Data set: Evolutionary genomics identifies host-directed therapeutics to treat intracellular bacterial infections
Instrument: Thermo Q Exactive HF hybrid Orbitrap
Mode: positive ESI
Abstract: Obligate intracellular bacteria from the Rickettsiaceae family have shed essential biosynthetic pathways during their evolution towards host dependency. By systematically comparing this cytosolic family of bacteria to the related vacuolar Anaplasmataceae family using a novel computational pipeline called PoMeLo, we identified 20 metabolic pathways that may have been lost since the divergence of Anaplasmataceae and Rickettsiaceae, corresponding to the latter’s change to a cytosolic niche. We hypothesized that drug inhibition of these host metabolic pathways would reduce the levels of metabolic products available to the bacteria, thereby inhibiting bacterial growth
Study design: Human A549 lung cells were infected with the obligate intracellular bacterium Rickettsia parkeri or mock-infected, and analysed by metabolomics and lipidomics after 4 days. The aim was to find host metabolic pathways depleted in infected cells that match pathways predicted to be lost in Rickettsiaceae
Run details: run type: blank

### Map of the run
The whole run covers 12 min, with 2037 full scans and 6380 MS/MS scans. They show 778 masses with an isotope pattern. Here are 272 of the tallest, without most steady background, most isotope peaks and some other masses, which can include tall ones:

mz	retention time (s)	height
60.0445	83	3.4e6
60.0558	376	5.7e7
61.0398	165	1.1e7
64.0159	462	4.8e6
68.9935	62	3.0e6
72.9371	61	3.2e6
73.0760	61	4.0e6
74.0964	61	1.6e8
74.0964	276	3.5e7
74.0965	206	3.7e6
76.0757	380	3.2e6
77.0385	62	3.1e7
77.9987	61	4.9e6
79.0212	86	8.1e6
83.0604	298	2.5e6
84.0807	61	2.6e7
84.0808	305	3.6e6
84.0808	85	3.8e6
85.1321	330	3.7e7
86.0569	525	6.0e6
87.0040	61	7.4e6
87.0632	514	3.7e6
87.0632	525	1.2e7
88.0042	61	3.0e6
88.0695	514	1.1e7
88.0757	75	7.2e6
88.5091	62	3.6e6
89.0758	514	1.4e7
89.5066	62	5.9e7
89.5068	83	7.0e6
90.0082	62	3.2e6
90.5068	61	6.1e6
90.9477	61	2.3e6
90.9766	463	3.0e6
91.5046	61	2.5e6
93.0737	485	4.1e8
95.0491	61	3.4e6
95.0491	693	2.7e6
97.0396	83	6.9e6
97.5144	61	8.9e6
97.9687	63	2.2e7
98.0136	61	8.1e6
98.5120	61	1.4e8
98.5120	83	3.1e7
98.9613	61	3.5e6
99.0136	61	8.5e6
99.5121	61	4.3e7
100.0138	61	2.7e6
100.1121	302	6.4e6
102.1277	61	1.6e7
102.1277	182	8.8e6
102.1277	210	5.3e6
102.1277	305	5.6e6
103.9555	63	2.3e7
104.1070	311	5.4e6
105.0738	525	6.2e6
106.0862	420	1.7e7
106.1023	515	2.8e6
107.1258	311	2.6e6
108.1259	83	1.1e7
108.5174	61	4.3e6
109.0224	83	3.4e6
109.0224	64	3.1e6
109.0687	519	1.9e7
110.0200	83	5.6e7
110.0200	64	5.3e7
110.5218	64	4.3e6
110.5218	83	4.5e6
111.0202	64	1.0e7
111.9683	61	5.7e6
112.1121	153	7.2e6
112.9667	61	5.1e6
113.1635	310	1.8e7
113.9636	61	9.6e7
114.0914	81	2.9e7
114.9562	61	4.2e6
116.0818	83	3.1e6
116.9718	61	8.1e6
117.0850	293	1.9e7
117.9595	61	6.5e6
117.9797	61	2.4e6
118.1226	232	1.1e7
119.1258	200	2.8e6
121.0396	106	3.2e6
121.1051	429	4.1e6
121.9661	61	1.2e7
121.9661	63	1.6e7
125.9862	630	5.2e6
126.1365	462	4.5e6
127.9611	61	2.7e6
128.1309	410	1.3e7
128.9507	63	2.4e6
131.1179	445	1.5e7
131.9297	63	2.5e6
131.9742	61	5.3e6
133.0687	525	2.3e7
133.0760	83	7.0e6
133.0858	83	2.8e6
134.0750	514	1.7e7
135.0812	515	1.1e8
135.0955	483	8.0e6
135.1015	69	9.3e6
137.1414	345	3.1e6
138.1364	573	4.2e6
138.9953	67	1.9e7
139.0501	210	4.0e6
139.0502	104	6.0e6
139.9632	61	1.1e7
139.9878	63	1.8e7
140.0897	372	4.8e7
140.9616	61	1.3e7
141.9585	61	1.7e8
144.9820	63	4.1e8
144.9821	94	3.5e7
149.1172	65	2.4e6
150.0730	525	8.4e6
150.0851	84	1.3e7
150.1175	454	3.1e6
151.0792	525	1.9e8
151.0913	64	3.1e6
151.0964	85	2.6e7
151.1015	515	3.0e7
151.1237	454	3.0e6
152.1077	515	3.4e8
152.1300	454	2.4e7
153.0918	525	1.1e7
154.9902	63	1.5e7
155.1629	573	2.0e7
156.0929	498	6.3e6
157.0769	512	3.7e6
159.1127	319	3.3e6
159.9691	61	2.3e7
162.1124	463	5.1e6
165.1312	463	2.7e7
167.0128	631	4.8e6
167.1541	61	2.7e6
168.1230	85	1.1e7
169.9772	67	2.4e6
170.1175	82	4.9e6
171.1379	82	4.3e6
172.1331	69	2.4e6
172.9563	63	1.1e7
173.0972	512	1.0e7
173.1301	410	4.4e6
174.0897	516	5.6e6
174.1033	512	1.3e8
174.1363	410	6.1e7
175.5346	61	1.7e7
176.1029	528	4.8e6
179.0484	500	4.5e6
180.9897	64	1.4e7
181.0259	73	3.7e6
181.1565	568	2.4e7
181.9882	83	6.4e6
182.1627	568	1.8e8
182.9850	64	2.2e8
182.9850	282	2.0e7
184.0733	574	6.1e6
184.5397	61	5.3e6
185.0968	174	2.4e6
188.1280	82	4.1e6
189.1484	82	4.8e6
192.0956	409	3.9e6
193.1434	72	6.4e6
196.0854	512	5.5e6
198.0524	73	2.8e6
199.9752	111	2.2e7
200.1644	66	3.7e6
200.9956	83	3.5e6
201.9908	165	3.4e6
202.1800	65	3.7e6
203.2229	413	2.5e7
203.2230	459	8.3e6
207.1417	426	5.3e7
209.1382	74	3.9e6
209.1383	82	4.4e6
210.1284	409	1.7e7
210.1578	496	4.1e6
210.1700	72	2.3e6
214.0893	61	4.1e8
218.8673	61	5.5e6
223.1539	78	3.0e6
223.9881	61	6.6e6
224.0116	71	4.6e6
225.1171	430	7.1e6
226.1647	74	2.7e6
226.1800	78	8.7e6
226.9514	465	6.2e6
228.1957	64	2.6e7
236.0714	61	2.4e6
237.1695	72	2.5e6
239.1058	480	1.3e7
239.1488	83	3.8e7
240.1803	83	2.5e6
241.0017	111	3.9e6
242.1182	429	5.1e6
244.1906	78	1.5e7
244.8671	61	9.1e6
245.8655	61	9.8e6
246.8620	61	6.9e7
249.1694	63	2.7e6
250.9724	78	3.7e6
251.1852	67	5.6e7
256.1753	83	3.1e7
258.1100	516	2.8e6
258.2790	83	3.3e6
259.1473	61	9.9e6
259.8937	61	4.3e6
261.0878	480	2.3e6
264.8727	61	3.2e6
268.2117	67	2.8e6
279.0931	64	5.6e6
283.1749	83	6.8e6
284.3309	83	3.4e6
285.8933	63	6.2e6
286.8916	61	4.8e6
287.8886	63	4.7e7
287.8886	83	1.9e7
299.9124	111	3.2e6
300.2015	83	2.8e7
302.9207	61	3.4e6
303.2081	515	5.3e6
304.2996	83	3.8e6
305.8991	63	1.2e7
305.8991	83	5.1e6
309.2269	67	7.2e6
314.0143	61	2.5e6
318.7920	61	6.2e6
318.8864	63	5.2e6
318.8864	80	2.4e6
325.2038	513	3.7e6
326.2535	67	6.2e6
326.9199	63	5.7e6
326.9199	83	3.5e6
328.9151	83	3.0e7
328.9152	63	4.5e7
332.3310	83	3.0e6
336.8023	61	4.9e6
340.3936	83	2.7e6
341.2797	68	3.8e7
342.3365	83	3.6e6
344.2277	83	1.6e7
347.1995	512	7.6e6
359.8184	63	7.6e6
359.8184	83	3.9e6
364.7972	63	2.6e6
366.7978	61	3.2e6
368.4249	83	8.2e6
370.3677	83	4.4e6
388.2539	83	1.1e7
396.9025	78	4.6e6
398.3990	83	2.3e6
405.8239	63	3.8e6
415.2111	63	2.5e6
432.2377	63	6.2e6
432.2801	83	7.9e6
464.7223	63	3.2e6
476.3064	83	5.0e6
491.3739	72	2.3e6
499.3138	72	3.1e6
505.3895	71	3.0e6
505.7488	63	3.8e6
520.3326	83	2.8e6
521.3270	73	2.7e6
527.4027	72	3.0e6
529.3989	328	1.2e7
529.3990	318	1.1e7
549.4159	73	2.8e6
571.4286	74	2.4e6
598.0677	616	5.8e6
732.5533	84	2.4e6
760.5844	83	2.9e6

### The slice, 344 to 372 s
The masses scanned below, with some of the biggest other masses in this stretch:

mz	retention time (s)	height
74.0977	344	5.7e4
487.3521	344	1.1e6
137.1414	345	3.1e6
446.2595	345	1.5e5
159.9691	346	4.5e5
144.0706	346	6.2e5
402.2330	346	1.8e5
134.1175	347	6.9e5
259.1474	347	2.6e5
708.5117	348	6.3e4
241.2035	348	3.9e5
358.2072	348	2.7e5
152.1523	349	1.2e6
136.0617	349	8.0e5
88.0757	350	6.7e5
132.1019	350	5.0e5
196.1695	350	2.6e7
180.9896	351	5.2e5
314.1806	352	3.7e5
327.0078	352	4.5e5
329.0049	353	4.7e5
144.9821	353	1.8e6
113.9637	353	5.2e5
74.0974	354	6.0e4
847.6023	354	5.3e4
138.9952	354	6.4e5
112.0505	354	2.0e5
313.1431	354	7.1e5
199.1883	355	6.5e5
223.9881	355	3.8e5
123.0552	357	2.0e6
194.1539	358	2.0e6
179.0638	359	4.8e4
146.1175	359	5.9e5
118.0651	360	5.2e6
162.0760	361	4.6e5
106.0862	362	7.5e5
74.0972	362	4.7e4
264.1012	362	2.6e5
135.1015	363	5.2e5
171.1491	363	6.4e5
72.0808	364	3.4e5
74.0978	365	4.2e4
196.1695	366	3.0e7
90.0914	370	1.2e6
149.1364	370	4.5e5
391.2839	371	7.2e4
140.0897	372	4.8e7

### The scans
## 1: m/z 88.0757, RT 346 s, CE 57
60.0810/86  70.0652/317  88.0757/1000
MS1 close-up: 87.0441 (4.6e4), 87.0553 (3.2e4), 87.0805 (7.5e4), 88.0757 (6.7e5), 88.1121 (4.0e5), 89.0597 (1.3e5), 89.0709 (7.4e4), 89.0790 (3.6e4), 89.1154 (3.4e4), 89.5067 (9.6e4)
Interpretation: Likely formula C4H9NO ([M+H]+, ion C4H10NO+). Estimated probability 0.96.
Chance of each structure for C4H9NO [M+H]+:
0.04 Isobutyramide, CC(C)C(N)=O
0.04 2-(1-Aziridinyl)ethanol, OCCN1CC1
0.03 pyrrolidin-3-ol, OC1CCNC1
0.89 not listed
Peak formulas, by exact mass:
m/z 88.0757 C4H10NO+ (precursor)
m/z 70.0652 C4H8N+ (H2O lost)
m/z 60.0810 C3H10N+ (CO lost)

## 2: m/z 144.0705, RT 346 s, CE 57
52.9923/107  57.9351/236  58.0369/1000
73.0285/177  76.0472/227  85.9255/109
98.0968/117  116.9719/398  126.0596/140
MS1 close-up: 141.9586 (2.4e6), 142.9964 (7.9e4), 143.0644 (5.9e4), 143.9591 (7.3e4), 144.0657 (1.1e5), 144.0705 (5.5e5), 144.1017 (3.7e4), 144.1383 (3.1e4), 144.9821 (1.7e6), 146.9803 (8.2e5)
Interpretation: Losses from the precursor: H2O to 126.0596. Low-mass fragments fit 98.0968 C6H12N+.

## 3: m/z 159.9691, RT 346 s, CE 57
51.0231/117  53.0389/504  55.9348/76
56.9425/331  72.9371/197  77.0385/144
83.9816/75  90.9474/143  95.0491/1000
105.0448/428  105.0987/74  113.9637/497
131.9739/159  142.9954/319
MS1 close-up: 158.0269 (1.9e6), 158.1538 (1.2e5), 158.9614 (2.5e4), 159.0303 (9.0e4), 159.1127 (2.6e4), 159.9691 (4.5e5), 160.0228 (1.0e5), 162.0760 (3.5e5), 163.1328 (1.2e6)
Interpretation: Reads as iron adduct ion (FeC3H6NO3+). Estimated probability 0.97.

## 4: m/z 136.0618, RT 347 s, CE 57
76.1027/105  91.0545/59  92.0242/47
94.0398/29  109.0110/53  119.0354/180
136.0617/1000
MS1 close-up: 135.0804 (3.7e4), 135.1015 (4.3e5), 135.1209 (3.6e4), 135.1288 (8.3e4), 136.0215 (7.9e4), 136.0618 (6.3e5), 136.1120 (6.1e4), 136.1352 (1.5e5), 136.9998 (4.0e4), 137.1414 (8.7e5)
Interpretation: Ion formula C5H6N5+; adduct and structure open. Estimated probability 1.00. Class: Imidazopyrimidines.
Peak formulas, by exact mass:
m/z 136.0617 C5H6N5+ (precursor)
m/z 119.0354 C5H3N4+ (NH3 lost)
m/z 94.0398 C4H4N3+ (CH2N2 lost)
m/z 92.0242 C4H2N3+ (CH4N2 lost)

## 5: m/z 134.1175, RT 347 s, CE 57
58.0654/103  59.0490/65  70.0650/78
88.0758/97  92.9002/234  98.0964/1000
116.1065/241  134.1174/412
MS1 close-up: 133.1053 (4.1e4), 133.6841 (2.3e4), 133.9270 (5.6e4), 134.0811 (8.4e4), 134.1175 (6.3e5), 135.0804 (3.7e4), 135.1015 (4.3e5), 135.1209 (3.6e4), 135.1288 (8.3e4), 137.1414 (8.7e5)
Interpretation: [M+H]+ of C6H15NO2. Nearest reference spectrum Diisopropanolamine, CC(O)CNCC(C)O; the fit is partial, so an isomer is as likely.
Peak formulas, by exact mass:
m/z 134.1174 C6H16NO2+ (precursor)
m/z 116.1065 C6H14NO+ (H2O lost)
m/z 98.0964 C6H12N+ (2 H2O lost)
m/z 70.0650 C4H8N+
m/z 59.0490 C3H7O+ (C3H9NO lost)
m/z 58.0654 C3H8N+ (C3H8O2 lost)

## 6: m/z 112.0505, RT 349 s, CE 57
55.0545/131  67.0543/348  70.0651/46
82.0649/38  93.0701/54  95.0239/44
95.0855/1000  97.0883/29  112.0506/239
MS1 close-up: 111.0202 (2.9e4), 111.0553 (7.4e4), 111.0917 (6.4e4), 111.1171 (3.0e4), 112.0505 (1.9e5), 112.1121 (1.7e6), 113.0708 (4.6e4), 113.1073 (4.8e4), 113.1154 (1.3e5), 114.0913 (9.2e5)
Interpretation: Ion formula C4H6N3O+; adduct and structure open. Much of the strong signal is not assigned to this ion. The spectrum may be mixed.

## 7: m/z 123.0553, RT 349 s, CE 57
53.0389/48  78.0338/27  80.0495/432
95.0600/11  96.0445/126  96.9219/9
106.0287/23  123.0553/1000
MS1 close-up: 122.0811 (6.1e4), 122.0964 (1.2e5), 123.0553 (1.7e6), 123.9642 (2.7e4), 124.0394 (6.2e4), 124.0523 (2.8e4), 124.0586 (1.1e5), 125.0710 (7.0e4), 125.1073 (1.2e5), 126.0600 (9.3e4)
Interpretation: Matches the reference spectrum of Nicotinamide. Formula C6H6N2O, ion [M+H]+, structure NC(=O)c1cccnc1. Class: Organoheterocyclic compounds > Pyridines and derivatives.
Peak formulas, by exact mass:
m/z 123.0553 C6H7N2O+ (precursor)
m/z 106.0287 C6H4NO+ (NH3 lost)
m/z 96.0445 C5H6NO+ (HCN lost)
m/z 80.0495 C5H6N+ (HNCO lost)
m/z 78.0338 C5H4N+ (CH3NO lost)
m/z 53.0389 C4H5+ (C2H2N2O lost)

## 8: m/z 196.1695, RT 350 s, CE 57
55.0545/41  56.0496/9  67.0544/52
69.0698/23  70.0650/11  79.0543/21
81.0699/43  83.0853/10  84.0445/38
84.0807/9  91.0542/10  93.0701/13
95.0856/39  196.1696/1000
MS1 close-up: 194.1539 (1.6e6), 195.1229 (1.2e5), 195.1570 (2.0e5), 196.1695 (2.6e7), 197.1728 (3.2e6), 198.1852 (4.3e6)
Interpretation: Likely formula C12H21NO ([M+H]+, ion C12H22NO+). Estimated probability 0.75.
Chance of each structure for C12H21NO [M+H]+:
0.16 5-[(E)-oct-1-enyl]pyrrolidin-2-one, CCCCCCC=CC1CCC(=O)N1
0.84 not listed
Peak formulas, by exact mass:
m/z 196.1696 C12H22NO+ (precursor)
m/z 95.0856 C7H11+
m/z 93.0701 C7H9+
m/z 91.0542 C7H7+
m/z 84.0807 C5H10N+
m/z 84.0445 C4H6NO+
m/z 83.0853 C6H11+
m/z 81.0699 C6H9+
m/z 79.0543 C6H7+
m/z 70.0650 C4H8N+
m/z 69.0698 C5H9+
m/z 67.0544 C5H7+
m/z 56.0496 C3H6N+
m/z 55.0545 C4H7+

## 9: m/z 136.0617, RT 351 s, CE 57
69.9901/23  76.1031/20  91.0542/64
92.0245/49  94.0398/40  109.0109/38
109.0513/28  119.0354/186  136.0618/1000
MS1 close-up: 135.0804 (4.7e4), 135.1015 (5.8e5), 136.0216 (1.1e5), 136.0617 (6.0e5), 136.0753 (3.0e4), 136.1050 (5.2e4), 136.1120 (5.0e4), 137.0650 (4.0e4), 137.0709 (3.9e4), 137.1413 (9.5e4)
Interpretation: Ion formula C5H6N5+; adduct and structure open. Estimated probability 1.00. Class: Imidazopyrimidines.
Peak formulas, by exact mass:
m/z 136.0618 C5H6N5+ (precursor)
m/z 119.0354 C5H3N4+ (NH3 lost)
m/z 109.0513 C4H5N4+ (HCN lost)
m/z 94.0398 C4H4N3+ (CH2N2 lost)
m/z 92.0245 C4H2N3+ (CH4N2 lost)

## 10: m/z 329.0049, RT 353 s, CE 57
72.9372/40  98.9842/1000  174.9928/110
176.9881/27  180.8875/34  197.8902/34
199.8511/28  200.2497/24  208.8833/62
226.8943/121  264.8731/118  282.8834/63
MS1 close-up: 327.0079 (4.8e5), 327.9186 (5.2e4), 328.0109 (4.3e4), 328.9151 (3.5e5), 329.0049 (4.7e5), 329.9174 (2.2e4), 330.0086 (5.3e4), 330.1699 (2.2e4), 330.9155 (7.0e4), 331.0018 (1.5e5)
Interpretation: Ion formula probably C9H19Cl3O4P+. Estimated probability 0.86. Class: Organic phosphoric acids and derivatives. What was isolated is the M+2 isotope of that ion.

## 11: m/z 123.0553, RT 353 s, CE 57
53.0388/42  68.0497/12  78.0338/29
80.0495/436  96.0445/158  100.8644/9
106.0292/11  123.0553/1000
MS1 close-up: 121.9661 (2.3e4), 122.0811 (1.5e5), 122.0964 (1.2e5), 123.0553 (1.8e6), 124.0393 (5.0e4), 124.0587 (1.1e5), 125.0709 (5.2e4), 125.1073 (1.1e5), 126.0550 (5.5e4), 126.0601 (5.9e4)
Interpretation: [M+H]+ of Nicotinamide (C6H6N2O); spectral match. NC(=O)c1cccnc1. Class: Organoheterocyclic compounds / Pyridines and derivatives.
Peak formulas, by exact mass:
m/z 123.0553 C6H7N2O+ (precursor)
m/z 106.0292 C6H4NO+ (NH3 lost)
m/z 96.0445 C5H6NO+ (HCN lost)
m/z 80.0495 C5H6N+ (HNCO lost)
m/z 78.0338 C5H4N+ (CH3NO lost)
m/z 68.0497 C4H6N+ (C2HNO lost)
m/z 53.0388 C4H5+ (C2H2N2O lost)

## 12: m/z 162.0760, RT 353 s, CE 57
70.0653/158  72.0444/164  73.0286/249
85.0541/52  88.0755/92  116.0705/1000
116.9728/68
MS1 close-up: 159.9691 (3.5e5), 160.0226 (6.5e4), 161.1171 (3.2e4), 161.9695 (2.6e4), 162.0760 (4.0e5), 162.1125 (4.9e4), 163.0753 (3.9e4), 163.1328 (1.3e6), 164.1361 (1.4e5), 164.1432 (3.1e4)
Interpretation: Likely formula C6H11NO4 ([M+H]+, ion C6H12NO4+). Estimated probability 0.90. Class: Carboxylic acids and derivatives.
Peak formulas, by exact mass:
m/z 116.0705 C5H10NO2+ (CH2O2 lost)
m/z 88.0755 C4H10NO+ (C2H2O3 lost)
m/z 73.0286 C3H5O2+ (C3H7NO2 lost)
m/z 72.0444 C3H6NO+ (C3H6O3 lost)
m/z 70.0653 C4H8N+ (C2H4O4 lost)

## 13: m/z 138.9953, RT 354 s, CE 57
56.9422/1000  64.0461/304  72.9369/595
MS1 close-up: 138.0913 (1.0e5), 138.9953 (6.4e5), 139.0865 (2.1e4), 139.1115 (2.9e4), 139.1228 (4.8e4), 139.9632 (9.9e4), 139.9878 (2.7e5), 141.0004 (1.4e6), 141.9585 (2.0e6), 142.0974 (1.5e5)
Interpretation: Likely inorganic or metal-containing ion. A better scan would help confirm this. Estimated probability 0.78.

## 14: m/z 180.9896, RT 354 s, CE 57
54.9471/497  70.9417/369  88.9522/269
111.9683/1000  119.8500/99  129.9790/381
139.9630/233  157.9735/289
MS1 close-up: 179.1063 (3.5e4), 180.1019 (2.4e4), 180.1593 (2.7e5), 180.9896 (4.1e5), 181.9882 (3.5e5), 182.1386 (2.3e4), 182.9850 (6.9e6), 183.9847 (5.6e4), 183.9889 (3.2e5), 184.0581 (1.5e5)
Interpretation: Likely inorganic or metal-containing ion. Estimated probability 0.80.

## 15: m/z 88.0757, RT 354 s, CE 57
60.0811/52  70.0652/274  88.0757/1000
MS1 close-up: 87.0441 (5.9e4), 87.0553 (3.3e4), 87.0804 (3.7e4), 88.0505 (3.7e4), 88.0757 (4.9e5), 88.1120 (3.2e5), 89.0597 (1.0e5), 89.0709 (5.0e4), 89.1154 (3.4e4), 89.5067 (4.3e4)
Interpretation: Likely formula C4H9NO ([M+H]+, ion C4H10NO+). Estimated probability 0.96.
Chance of each structure for C4H9NO [M+H]+:
0.04 Isobutyramide, CC(C)C(N)=O
0.04 2-(1-Aziridinyl)ethanol, OCCN1CC1
0.03 pyrrolidin-3-ol, OC1CCNC1
0.89 not listed
Peak formulas, by exact mass:
m/z 88.0757 C4H10NO+ (precursor)
m/z 70.0652 C4H8N+ (H2O lost)
m/z 60.0811 C3H10N+ (CO lost)

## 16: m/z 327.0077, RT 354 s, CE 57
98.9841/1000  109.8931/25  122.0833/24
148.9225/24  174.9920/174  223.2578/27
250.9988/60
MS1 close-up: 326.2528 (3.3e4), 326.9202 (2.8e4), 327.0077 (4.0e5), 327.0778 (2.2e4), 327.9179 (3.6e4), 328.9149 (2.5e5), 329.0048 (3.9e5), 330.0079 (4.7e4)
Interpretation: Ion formula probably C9H19Cl3O4P+. Estimated probability 0.88. Class: Organic phosphoric acids and derivatives.

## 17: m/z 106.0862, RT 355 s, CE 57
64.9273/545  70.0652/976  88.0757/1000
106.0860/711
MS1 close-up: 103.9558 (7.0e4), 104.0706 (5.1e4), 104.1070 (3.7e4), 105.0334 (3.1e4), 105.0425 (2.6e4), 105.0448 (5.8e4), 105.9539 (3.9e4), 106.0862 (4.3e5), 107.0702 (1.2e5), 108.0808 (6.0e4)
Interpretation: Likely Diethanolamine, OCCNCCO (C4H11NO2, [M+H]+). Estimated probability 0.87.
Chance of each structure for C4H11NO2 [M+H]+:
0.87 Diethanolamine, OCCNCCO
0.13 not listed
Peak formulas, by exact mass:
m/z 106.0860 C4H12NO2+ (precursor)
m/z 88.0757 C4H10NO+ (H2O lost)
m/z 70.0652 C4H8N+ (2 H2O lost)

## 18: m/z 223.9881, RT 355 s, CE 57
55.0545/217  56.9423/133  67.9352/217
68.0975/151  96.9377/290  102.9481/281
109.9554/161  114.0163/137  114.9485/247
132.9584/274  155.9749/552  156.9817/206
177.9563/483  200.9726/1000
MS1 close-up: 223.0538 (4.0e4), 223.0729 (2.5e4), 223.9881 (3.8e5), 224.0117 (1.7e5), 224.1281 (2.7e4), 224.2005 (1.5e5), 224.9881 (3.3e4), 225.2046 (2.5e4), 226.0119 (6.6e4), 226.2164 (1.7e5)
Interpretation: Likely inorganic or metal-containing ion. Estimated probability 0.80.

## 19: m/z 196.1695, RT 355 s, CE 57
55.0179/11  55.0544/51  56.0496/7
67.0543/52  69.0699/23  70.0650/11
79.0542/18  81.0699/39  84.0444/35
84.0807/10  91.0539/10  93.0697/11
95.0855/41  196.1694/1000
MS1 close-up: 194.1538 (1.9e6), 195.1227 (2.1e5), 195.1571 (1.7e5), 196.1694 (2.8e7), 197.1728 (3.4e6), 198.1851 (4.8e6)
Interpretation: Likely formula C12H21NO ([M+H]+, ion C12H22NO+). Estimated probability 0.75.
Chance of each structure for C12H21NO [M+H]+:
0.17 5-[(E)-oct-1-enyl]pyrrolidin-2-one, CCCCCCC=CC1CCC(=O)N1
0.83 not listed
Peak formulas, by exact mass:
m/z 196.1694 C12H22NO+ (precursor)
m/z 95.0855 C7H11+
m/z 93.0697 C7H9+
m/z 91.0539 C7H7+
m/z 84.0807 C5H10N+
m/z 84.0444 C4H6NO+
m/z 81.0699 C6H9+
m/z 79.0542 C6H7+
m/z 70.0650 C4H8N+
m/z 69.0699 C5H9+
m/z 67.0543 C5H7+
m/z 56.0496 C3H6N+
m/z 55.0544 C4H7+
m/z 55.0179 C3H3O+

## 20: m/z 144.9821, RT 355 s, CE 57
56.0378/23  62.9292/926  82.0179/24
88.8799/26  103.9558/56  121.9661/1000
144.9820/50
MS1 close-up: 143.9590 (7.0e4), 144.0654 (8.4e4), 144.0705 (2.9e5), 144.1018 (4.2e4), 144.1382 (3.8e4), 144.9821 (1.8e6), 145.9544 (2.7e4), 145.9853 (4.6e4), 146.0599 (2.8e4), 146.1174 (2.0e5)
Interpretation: Likely inorganic or metal-containing ion. Estimated probability 0.80.

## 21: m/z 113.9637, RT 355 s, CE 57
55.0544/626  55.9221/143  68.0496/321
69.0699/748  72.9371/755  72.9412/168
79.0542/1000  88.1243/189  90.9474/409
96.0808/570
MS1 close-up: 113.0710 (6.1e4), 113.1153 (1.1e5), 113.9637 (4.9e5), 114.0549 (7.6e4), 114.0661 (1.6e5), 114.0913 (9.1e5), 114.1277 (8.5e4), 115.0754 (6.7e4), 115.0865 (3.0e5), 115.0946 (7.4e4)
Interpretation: Reads as iron adduct ion (FeC2H4NO+). Estimated probability 0.97. The spectrum may be mixed.

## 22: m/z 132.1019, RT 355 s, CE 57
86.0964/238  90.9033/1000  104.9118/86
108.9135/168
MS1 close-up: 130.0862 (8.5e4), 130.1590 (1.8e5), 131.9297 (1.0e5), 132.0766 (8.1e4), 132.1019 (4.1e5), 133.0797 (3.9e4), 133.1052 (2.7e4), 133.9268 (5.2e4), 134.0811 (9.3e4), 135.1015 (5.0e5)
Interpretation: Likely formula C6H13NO2 ([M+H]+, ion C6H14NO2+). Much of the strong signal is not assigned to this ion.

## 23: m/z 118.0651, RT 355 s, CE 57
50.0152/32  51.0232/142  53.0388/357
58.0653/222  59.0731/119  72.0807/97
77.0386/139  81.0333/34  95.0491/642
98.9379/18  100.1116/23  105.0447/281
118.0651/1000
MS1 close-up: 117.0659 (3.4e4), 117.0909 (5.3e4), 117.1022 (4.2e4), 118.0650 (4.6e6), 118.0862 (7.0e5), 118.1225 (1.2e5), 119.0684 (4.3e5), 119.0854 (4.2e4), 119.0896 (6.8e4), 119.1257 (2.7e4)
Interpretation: Ion formula C8H8N+; adduct and structure open.

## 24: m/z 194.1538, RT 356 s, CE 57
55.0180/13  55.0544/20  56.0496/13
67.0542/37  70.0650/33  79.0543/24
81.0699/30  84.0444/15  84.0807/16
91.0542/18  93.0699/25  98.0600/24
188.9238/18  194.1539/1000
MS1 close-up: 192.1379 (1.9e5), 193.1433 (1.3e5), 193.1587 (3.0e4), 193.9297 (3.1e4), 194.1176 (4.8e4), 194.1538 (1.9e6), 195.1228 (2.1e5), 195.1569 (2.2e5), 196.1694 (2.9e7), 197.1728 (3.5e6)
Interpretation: Likely formula C12H19NO ([M+H]+, ion C12H20NO+). Estimated probability 0.85.
Chance of each structure for C12H19NO [M+H]+:
0.15 1-azatricyclo[7.3.1.05,13]tridecan-2-one, O=C1CCC2CCCC3CCCN1C32
0.06 4-methyl-9-azatricyclo[7.3.0.03,5]dodecan-8-one, CC1C2CCC(=O)N3CCCC3CC12
0.05 C=CCC1CCCC(=O)N2CCCC12
0.74 not listed
Peak formulas, by exact mass:
m/z 194.1539 C12H20NO+ (precursor)
m/z 98.0600 C5H8NO+ (C7H12 lost)
m/z 93.0699 C7H9+
m/z 91.0542 C7H7+
m/z 84.0807 C5H10N+
m/z 84.0444 C4H6NO+
m/z 81.0699 C6H9+
m/z 79.0543 C6H7+
m/z 70.0650 C4H8N+
m/z 67.0542 C5H7+
m/z 56.0496 C3H6N+
m/z 55.0544 C4H7+
m/z 55.0180 C3H3O+

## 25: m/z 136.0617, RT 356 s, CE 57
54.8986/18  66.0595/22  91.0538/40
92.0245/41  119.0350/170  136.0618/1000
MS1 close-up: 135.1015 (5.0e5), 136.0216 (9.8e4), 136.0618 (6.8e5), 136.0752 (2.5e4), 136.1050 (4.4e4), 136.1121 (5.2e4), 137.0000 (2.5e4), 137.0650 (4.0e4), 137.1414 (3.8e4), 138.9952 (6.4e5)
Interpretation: Ion formula C5H6N5+; adduct and structure open. Estimated probability 1.00.
Peak formulas, by exact mass:
m/z 136.0618 C5H6N5+ (precursor)
m/z 119.0350 C5H3N4+ (NH3 lost)
m/z 92.0245 C4H2N3+ (CH4N2 lost)

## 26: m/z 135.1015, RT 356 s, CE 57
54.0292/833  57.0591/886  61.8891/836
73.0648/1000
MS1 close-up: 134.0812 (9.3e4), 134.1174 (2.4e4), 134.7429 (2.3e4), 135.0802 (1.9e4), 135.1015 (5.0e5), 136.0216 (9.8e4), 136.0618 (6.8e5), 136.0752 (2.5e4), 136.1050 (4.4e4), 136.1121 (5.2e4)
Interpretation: Likely formula C6H14O3 ([M+H]+, ion C6H15O3+). Much of the strong signal is not assigned to this ion.

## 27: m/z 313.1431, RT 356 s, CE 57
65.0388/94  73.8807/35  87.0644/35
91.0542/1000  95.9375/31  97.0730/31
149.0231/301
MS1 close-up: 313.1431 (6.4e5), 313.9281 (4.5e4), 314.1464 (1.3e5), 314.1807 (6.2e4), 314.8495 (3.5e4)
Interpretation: [M+H]+ of C19H20O4; probably Benzyl butyl phthalate, CCCCOC(=O)c1ccccc1C(=O)OCc1ccccc1 or a near isomer. Estimated probability 0.85. Class: Benzene and substituted derivatives.
Peak formulas, by exact mass:
m/z 149.0231 C8H5O3+
m/z 91.0542 C7H7+
m/z 65.0388 C5H5+

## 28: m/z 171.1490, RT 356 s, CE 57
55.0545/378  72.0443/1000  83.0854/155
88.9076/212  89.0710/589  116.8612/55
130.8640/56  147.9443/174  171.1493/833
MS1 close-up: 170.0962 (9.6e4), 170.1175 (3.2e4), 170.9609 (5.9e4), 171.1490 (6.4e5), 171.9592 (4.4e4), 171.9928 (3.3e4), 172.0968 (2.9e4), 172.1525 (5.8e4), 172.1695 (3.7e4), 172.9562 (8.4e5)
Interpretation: Likely 3-Cyclohexyl-1,1-dimethylurea, CN(C)C(=O)NC1CCCCC1 (C9H18N2O, [M+H]+). Estimated probability 0.71.
Chance of each structure for C9H18N2O [M+H]+:
0.71 3-Cyclohexyl-1,1-dimethylurea, CN(C)C(=O)NC1CCCCC1
0.29 not listed
Peak formulas, by exact mass:
m/z 171.1493 C9H19N2O+ (precursor)
m/z 89.0710 C3H9N2O+ (C6H10 lost)
m/z 83.0854 C6H11+ (piece *C1CCCCC1)
m/z 72.0443 C3H6NO+ (C6H13N lost)
m/z 55.0545 C4H7+

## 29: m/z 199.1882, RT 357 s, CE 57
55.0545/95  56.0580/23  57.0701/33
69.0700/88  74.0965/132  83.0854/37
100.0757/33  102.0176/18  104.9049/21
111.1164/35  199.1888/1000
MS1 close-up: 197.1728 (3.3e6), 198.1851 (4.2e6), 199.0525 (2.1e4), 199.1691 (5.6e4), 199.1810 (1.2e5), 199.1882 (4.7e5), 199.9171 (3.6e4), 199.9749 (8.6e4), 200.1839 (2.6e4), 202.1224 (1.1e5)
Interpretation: Low-mass fragments fit 74.0965 C4H12N+.

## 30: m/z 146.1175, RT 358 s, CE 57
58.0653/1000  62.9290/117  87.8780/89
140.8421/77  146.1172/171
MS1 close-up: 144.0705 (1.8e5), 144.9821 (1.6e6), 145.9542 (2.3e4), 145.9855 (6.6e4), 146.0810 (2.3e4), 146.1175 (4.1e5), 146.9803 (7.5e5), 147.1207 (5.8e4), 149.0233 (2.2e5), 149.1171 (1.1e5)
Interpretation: Ion formula C7H16NO2+; adduct and structure open. Estimated probability 0.98.
Peak formulas, by exact mass:
m/z 146.1172 C7H16NO2+ (precursor)
m/z 58.0653 C3H8N+ (C4H8O2 lost)

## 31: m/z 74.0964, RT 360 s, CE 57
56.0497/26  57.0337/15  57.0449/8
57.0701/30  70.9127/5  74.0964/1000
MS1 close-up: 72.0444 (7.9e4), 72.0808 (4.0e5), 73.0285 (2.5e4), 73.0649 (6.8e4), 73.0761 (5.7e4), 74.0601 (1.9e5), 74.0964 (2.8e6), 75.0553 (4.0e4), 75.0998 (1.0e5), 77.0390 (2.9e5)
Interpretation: Ion formula C4H12N+; adduct and structure open. Possibly formed in the source.

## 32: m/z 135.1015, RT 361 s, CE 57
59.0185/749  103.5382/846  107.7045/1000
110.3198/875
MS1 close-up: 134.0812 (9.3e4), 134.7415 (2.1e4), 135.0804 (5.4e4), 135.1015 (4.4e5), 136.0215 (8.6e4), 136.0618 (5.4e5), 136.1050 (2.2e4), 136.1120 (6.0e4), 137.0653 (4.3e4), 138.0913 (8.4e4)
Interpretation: Ion formula C6H15O3+; adduct and structure open. A better scan would help confirm this. Much of the strong signal is not assigned to this ion.

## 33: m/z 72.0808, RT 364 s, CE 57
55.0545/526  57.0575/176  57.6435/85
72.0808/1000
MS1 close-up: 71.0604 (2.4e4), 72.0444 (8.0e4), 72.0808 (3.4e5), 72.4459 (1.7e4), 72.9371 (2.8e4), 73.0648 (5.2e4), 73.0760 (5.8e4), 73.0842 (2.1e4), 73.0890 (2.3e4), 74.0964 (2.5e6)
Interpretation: Likely formula C4H9N ([M+H]+, ion C4H10N+). Estimated probability 0.92.
Chance of each structure:
0.25 Pyrrolidine, C1CCNC1 as [M+H]+
0.05 1-amino-2-methylpropan-2-ol, CC(C)(O)CN as [M+H-H2O]+
0.70 not listed
Peak formulas, by exact mass:
m/z 72.0808 C4H10N+ (precursor)
m/z 55.0545 C4H7+ (NH3 lost)

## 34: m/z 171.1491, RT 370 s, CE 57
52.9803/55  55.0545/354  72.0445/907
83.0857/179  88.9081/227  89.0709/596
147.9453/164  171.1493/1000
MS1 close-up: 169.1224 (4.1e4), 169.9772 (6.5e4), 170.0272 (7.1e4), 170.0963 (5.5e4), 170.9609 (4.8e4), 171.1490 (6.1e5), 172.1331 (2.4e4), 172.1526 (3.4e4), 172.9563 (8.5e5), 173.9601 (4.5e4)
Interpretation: Likely 3-Cyclohexyl-1,1-dimethylurea, CN(C)C(=O)NC1CCCCC1 (C9H18N2O, [M+H]+). Estimated probability 0.71.
Chance of each structure for C9H18N2O [M+H]+:
0.71 3-Cyclohexyl-1,1-dimethylurea, CN(C)C(=O)NC1CCCCC1
0.29 not listed
Peak formulas, by exact mass:
m/z 171.1493 C9H19N2O+ (precursor)
m/z 89.0709 C3H9N2O+ (C6H10 lost)
m/z 83.0857 C6H11+ (piece *C1CCCCC1)
m/z 72.0445 C3H6NO+ (C6H13N lost)
m/z 55.0545 C4H7+

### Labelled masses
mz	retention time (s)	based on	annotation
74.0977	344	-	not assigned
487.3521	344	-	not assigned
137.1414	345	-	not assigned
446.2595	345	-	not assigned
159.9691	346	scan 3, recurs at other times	probably an iron adduct ion (perhaps background, or a peak's tail)
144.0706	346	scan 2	not assigned
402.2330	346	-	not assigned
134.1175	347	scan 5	tentatively Diisopropanolamine or an isomer, C6H15NO2 [M+H]+, usually a lab contaminant
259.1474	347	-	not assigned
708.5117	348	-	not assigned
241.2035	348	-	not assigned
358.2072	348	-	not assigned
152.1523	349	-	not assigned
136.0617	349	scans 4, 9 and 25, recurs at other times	C5H6N5+ (perhaps background, or a peak's tail)
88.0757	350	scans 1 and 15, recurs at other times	probably C4H9NO [M+H]+ (perhaps background, or a peak's tail)
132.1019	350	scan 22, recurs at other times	probably C6H13NO2 [M+H]+ (the spectrum may be mixed) (perhaps background, or a peak's tail)
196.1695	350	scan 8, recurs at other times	probably C12H21NO [M+H]+ (perhaps background, or a peak's tail)
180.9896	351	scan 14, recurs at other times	probably an inorganic or metal-containing ion (perhaps background, or a peak's tail)
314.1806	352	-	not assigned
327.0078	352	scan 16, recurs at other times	tentatively C9H19Cl3O4P+ (perhaps background, or a peak's tail)
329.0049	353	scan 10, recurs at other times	perhaps an isotope peak of C9H19Cl3O4P+ (perhaps background, or a peak's tail)
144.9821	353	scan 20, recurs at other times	probably an inorganic or metal-containing ion (perhaps background, or a peak's tail)
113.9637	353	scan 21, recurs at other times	probably an iron adduct ion (perhaps background, or a peak's tail)
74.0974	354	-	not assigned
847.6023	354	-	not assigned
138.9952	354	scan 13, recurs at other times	probably an inorganic or metal-containing ion (perhaps background, or a peak's tail)
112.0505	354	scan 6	probably C4H6N3O+ (the spectrum may be mixed)
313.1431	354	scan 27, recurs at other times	likely Benzyl butyl phthalate or an isomer, C19H20O4 [M+H]+, usually a lab contaminant (perhaps background, or a peak's tail)
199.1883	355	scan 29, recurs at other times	not assigned (perhaps background, or a peak's tail)
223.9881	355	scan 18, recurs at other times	probably an inorganic or metal-containing ion (perhaps background, or a peak's tail)
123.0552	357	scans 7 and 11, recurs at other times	putatively Nicotinamide, C6H6N2O [M+H]+ (perhaps background, or a peak's tail)
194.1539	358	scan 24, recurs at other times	probably C12H19NO [M+H]+ (perhaps background, or a peak's tail)
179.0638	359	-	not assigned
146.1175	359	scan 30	C7H16NO2+
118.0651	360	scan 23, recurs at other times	probably C8H8N+ (perhaps background, or a peak's tail)
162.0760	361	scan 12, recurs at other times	probably C6H11NO4 [M+H]+ (perhaps background, or a peak's tail)
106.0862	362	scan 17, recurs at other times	likely Diethanolamine, C4H11NO2 [M+H]+, usually a lab contaminant (perhaps background, or a peak's tail)
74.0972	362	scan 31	probably C4H12N+
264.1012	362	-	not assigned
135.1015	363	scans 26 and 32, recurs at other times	probably C6H14O3 [M+H]+ (the spectrum may be mixed) (perhaps background, or a peak's tail)
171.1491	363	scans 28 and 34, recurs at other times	likely 3-Cyclohexyl-1,1-dimethylurea, C9H18N2O [M+H]+ (perhaps background, or a peak's tail)
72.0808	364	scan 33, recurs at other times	probably C4H9N [M+H]+ (perhaps background, or a peak's tail)
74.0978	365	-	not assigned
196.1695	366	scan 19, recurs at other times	probably C12H21NO [M+H]+ (perhaps background, or a peak's tail)
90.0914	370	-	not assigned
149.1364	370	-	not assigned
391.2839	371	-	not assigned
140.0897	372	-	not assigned